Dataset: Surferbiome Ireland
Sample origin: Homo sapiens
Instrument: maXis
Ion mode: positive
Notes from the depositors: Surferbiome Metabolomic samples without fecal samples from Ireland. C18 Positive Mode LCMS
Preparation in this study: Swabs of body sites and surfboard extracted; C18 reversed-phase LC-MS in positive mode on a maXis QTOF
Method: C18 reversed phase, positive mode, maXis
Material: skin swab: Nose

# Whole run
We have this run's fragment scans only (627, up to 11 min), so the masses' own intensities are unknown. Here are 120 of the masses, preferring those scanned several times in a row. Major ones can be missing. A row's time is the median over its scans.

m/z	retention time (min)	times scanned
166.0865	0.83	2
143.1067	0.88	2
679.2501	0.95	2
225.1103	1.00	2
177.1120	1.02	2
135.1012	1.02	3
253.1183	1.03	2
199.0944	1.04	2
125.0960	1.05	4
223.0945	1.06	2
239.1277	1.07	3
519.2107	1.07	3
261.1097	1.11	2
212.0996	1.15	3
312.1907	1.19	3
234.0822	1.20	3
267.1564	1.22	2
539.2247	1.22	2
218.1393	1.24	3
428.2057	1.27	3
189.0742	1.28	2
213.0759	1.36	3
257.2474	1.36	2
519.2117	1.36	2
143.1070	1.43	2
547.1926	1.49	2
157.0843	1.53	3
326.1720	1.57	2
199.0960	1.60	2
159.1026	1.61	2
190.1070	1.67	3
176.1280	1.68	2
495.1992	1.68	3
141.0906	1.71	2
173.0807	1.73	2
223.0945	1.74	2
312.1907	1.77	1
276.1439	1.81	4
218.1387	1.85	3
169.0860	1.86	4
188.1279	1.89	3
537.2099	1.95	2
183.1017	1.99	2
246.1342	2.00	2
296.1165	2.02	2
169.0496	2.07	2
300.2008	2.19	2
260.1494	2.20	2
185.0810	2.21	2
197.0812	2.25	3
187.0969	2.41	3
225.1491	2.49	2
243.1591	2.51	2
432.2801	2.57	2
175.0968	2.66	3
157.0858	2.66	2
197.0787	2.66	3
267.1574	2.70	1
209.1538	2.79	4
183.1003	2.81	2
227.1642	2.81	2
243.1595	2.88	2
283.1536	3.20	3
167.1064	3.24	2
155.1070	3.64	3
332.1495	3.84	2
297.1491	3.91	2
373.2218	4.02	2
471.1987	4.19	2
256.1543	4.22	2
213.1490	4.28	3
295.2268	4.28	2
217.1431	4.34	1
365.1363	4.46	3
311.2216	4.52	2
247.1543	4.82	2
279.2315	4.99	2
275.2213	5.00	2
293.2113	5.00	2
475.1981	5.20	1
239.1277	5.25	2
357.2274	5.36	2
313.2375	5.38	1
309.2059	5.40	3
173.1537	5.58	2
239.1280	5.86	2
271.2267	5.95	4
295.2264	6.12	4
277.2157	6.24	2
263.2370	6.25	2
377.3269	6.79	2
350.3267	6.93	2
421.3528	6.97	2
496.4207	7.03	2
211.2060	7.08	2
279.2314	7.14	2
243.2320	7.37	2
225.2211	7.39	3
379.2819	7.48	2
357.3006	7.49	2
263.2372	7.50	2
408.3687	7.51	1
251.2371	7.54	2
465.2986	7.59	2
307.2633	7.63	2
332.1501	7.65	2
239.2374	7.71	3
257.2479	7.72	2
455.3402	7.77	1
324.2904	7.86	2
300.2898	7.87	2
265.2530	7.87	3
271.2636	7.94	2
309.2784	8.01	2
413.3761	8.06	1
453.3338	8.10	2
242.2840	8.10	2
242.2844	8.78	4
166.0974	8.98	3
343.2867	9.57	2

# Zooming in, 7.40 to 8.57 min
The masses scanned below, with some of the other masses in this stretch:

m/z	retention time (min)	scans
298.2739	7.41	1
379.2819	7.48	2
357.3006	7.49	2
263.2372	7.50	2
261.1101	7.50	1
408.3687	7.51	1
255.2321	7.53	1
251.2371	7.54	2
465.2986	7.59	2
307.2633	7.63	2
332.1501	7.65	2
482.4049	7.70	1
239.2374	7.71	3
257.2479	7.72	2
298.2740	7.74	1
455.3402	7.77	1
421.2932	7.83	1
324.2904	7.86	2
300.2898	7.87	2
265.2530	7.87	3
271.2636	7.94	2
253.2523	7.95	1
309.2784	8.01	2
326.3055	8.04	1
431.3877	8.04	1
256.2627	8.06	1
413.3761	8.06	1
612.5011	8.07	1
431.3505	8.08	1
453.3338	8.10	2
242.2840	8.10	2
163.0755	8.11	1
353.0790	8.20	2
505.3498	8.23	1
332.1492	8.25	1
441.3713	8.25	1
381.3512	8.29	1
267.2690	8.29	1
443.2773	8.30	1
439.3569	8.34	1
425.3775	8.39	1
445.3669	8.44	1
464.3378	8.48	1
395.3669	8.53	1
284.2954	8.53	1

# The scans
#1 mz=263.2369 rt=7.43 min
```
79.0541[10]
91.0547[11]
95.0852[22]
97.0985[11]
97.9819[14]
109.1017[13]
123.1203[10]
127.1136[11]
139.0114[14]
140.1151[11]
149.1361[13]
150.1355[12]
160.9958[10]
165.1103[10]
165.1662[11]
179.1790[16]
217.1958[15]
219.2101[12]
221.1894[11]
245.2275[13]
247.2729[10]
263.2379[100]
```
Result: Mass differences fit C3H6 to 221.1894. The ion is C18H31O+.

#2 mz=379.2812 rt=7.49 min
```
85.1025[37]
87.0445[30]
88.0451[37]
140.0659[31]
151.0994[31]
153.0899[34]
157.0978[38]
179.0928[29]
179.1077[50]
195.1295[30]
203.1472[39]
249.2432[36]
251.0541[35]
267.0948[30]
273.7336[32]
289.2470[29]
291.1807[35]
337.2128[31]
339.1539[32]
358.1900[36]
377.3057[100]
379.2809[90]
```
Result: The ion is C21H40NaO4+. Another ion of the same compound would help confirm this. Some main peaks are unassigned, so the spectrum may be mixed.

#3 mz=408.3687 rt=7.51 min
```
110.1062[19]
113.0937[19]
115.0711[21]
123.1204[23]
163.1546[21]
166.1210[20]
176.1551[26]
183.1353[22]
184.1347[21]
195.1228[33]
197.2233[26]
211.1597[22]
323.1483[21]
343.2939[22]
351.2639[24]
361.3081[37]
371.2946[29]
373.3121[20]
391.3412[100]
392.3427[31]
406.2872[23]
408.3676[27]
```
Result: Mass differences fit NH3 to 391.3412. Ion formula probably C22H50NO5+. This scan alone may not settle the call. Some main peaks are unassigned, so the spectrum may be mixed.

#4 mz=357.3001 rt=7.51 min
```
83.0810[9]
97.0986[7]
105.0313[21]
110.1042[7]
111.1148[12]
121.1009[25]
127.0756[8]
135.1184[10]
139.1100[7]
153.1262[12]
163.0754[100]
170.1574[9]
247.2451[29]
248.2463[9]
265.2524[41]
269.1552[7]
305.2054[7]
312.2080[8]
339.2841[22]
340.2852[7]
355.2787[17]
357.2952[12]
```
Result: Peaks explained: 265.2524 C18H33O+, 127.0756 C7H11O2+, 121.1009 C9H13+. The ion is C21H41O4+.

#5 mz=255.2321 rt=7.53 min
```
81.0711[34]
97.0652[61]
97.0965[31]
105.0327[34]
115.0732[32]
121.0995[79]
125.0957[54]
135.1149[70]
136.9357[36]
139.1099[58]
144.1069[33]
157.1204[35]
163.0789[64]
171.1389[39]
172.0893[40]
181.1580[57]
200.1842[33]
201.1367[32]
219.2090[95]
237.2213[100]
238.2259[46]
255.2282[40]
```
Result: Mass differences fit H2O to 237.2213. The ion is C16H31O2+. Some main peaks are unassigned, so the spectrum may be mixed.

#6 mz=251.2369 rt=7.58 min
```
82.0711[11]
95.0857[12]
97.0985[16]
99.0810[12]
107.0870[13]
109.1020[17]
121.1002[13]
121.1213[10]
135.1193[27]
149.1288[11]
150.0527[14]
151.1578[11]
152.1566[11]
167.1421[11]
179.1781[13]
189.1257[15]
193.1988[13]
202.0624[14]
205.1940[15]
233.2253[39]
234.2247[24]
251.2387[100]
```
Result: Mass differences fit H2O to 233.2253, C2H6O to 205.1940. The ion is C17H31O+.

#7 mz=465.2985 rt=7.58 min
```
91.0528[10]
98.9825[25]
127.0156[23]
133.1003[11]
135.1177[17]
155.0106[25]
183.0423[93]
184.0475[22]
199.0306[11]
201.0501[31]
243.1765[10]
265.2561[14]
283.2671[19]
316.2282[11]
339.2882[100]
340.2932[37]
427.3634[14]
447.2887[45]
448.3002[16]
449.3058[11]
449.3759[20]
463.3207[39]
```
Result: Mass differences fit H2O to 447.2887. Peaks explained: 447.2887 C23H44O6P+, 339.2882 C21H39O3+, 183.0423 C5H12O5P+, 155.0106 C3H8O5P+, 135.1177 C10H15+, 127.0156 C2H8O4P+. C23H46O7P+; most likely C23H45O7P as [M+H]+. No structure assigned. Confidence 0.73.

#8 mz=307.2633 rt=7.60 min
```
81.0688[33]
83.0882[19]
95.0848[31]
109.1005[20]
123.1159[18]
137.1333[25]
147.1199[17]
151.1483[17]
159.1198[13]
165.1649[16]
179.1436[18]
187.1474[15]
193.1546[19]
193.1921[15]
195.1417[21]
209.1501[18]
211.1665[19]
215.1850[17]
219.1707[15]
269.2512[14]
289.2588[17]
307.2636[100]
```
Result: Assigned product ions: 137.1333 C10H17+, 109.1005 C8H13+, 95.0848 C7H11+. The ion is C20H35O2+. Some main peaks are unassigned, so the spectrum may be mixed.

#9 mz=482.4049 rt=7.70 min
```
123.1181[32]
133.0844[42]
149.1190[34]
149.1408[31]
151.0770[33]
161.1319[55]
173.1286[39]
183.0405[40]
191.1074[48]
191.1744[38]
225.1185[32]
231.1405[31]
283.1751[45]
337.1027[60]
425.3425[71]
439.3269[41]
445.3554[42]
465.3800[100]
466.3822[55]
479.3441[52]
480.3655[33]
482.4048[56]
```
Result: Ion formula probably C25H56NO7+. This spectrum alone may not be enough to confirm it.

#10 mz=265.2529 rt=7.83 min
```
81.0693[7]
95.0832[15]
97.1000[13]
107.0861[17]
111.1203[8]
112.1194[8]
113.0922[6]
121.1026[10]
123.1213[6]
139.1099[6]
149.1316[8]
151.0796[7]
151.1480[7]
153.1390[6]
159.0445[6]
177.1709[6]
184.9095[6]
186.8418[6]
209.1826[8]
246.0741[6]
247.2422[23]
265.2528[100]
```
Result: Mass differences fit H2O to 247.2422. The ion is C18H33O+.

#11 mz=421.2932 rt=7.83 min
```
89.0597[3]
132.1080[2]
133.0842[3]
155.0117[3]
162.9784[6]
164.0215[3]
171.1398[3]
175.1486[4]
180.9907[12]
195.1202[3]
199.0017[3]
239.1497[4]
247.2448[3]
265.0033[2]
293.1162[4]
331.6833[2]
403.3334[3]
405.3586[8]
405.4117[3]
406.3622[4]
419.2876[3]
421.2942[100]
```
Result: The ion is C23H42NaO5+. Another ion of the same compound would help confirm this.

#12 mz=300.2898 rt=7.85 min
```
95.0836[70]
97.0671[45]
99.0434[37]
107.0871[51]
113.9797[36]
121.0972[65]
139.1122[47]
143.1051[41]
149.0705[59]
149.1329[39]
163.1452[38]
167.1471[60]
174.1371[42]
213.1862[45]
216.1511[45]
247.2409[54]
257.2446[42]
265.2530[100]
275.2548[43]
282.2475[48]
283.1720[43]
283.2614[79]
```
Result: Mass differences fit NH3 to 283.2614, H2O + NH3 to 265.2530. The ion is C18H38NO2+. Some main peaks are unassigned, so the spectrum may be mixed.

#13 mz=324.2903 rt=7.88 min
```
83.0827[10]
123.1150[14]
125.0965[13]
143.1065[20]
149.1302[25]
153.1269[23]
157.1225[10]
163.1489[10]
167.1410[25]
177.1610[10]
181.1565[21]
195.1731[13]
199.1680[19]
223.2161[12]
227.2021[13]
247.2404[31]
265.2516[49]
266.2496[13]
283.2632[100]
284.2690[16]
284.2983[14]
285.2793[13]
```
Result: The ion is C20H38NO2+. This scan alone may not settle the call. Confidence 0.97.

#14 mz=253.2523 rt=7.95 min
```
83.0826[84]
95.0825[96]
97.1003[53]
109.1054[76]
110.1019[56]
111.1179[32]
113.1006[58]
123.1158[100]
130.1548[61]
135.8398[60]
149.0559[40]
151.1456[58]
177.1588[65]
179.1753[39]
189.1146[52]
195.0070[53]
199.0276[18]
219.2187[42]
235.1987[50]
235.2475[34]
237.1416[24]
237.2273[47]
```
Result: Assigned ions: 123.1158 C9H15+, 97.1003 C7H13+. Ion formula probably C17H33O+. Some main peaks are unassigned, so the spectrum may be mixed.

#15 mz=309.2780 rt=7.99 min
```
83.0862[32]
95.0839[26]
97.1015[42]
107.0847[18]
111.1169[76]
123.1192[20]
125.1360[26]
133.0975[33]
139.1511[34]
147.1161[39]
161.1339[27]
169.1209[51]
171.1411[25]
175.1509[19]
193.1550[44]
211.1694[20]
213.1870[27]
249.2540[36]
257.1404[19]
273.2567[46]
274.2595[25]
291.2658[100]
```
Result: Mass differences fit H2O to 291.2658, 2 H2O to 273.2567. The ion is C20H37O2+. This scan alone may not settle the call. Some main peaks are unassigned, so the spectrum may be mixed.

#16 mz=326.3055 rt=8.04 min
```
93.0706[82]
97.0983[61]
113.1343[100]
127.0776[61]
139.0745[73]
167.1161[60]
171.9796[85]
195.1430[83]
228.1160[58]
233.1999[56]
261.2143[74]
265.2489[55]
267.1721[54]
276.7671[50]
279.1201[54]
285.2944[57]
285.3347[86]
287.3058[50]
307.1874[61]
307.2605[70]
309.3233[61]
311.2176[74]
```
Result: Fragments: 139.0745 C8H11O2+, 93.0706 C7H9+. The ion is C20H40NO2+. Some main peaks are unassigned, so the spectrum may be mixed.

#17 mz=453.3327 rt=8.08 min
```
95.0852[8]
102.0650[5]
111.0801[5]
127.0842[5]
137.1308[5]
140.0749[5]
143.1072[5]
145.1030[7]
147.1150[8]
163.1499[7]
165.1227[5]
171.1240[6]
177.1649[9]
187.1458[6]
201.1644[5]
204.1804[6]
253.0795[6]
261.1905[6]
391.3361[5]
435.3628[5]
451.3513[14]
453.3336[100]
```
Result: Ion formula probably C28H46NaO3+. Another ion of the same compound would help confirm this.

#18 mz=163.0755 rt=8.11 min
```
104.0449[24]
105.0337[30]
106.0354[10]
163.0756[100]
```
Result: Ion formula probably C10H11O2+. Possibly formed in the source.

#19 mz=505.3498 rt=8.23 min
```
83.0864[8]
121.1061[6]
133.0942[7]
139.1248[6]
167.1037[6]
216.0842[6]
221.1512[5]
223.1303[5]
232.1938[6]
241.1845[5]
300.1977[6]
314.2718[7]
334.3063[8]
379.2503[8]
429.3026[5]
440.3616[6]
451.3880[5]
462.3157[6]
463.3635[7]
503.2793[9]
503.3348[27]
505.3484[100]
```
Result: By mass alone: 83.0864 C6H11+. Formula: undetermined. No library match.

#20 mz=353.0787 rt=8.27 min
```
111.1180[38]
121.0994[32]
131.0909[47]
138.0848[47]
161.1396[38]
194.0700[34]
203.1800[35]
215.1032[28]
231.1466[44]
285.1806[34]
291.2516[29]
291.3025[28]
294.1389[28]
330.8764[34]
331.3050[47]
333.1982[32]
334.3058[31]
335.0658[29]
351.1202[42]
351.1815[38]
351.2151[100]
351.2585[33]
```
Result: Mass differences fit H2O to 335.0658. Formula: undetermined. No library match.

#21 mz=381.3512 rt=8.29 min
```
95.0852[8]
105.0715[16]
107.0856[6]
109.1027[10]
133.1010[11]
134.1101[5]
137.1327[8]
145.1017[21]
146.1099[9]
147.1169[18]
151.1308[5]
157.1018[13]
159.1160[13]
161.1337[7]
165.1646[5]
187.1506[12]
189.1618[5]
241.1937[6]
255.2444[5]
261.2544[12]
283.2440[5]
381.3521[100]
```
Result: Ion formula probably C28H45+. This scan alone may not settle the call.

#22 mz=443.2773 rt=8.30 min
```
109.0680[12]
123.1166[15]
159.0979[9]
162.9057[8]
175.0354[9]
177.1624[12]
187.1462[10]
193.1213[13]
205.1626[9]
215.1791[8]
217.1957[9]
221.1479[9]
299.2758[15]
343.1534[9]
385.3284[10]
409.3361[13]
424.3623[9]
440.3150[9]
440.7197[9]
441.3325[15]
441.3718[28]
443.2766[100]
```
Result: Ion formula probably C25H40NaO5+. Another ion of the same compound would help confirm this.

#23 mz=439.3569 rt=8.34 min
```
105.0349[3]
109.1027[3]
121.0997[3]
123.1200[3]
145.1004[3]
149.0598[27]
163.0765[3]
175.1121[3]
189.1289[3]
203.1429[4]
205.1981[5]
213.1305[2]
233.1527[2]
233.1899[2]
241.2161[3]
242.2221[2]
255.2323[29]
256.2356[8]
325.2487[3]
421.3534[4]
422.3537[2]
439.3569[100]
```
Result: Ion formula probably C30H47O2+. This scan alone may not settle the call. Confidence 0.80.

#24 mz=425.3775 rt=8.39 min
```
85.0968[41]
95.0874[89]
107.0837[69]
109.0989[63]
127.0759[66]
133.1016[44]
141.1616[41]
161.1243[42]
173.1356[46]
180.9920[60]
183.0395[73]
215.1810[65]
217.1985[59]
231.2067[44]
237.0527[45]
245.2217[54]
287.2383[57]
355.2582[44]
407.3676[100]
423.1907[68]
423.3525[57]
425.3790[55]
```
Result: Mass differences fit H2O to 407.3676. Fragments: 407.3676 C30H47+, 287.2383 C20H31O+, 133.1016 C10H13+. Ion formula probably C30H49O+. Some main peaks are unassigned, so the spectrum may be mixed.

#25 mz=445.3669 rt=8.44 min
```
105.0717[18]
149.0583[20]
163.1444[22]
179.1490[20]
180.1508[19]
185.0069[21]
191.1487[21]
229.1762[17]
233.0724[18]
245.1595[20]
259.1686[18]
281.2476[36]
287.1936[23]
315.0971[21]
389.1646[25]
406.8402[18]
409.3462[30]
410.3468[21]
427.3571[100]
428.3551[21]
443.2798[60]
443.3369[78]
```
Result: Mass differences fit H2O to 427.3571, 2 H2O to 409.3462. Fragments: 427.3571 C29H47O2+, 409.3462 C29H45O+, 281.2476 C18H33O2+, 259.1686 C17H23O2+. Ion formula probably C29H49O3+.

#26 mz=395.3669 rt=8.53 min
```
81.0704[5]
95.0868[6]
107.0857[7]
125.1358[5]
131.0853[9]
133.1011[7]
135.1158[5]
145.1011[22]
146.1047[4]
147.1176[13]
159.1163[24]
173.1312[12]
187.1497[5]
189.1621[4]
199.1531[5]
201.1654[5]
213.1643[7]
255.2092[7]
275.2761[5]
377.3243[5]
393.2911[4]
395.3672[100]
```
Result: Ion formula probably C29H47+. This scan alone may not settle the call.

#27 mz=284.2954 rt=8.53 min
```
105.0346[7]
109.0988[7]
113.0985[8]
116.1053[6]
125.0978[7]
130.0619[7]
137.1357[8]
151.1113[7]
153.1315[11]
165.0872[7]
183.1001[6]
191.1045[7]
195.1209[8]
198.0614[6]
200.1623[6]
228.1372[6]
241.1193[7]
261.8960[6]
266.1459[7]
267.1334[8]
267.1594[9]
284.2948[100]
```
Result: Ion formula probably C18H38NO+.

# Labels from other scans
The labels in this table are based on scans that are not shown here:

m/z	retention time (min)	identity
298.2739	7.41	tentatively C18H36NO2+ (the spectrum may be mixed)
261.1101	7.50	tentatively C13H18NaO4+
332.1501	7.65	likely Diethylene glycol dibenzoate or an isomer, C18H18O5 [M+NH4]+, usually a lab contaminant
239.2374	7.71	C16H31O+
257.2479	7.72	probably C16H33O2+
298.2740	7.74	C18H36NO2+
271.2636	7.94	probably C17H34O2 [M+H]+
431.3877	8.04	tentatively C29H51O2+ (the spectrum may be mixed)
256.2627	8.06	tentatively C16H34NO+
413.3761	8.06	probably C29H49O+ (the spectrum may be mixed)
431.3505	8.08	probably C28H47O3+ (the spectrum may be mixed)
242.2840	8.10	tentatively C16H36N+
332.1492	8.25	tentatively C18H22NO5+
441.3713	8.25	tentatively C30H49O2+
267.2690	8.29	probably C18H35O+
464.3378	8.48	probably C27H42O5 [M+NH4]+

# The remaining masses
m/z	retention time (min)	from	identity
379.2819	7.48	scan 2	probably C21H40NaO4+ (the spectrum may be mixed)
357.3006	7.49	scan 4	probably C21H41O4+
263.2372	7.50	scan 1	probably C18H31O+
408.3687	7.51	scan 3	tentatively C22H50NO5+ (the spectrum may be mixed)
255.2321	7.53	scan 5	probably C16H31O2+ (the spectrum may be mixed)
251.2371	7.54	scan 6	probably C17H31O+
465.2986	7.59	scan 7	probably C23H45O7P [M+H]+
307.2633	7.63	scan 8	probably C20H35O2+ (the spectrum may be mixed)
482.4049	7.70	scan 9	tentatively C25H56NO7+
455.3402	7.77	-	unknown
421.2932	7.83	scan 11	probably C23H42NaO5+
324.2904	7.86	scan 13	probably C20H38NO2+
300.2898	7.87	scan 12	probably C18H38NO2+ (the spectrum may be mixed)
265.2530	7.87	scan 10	probably C18H33O+
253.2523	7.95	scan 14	tentatively C17H33O+ (the spectrum may be mixed)
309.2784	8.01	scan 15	probably C20H37O2+ (the spectrum may be mixed)
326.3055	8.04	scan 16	probably C20H40NO2+ (the spectrum may be mixed)
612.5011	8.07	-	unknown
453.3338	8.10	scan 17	tentatively C28H46NaO3+
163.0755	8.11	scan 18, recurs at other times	tentatively C10H11O2+ (perhaps background, or a peak's tail)
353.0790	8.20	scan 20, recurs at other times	unknown (perhaps background, or a peak's tail)
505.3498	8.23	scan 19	unknown
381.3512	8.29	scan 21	tentatively C28H45+
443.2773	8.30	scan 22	tentatively C25H40NaO5+
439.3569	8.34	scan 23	tentatively C30H47O2+
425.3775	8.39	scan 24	tentatively C30H49O+ (the spectrum may be mixed)
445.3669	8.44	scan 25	tentatively C29H49O3+
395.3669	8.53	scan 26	tentatively C29H47+
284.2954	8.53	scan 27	tentatively C18H38NO+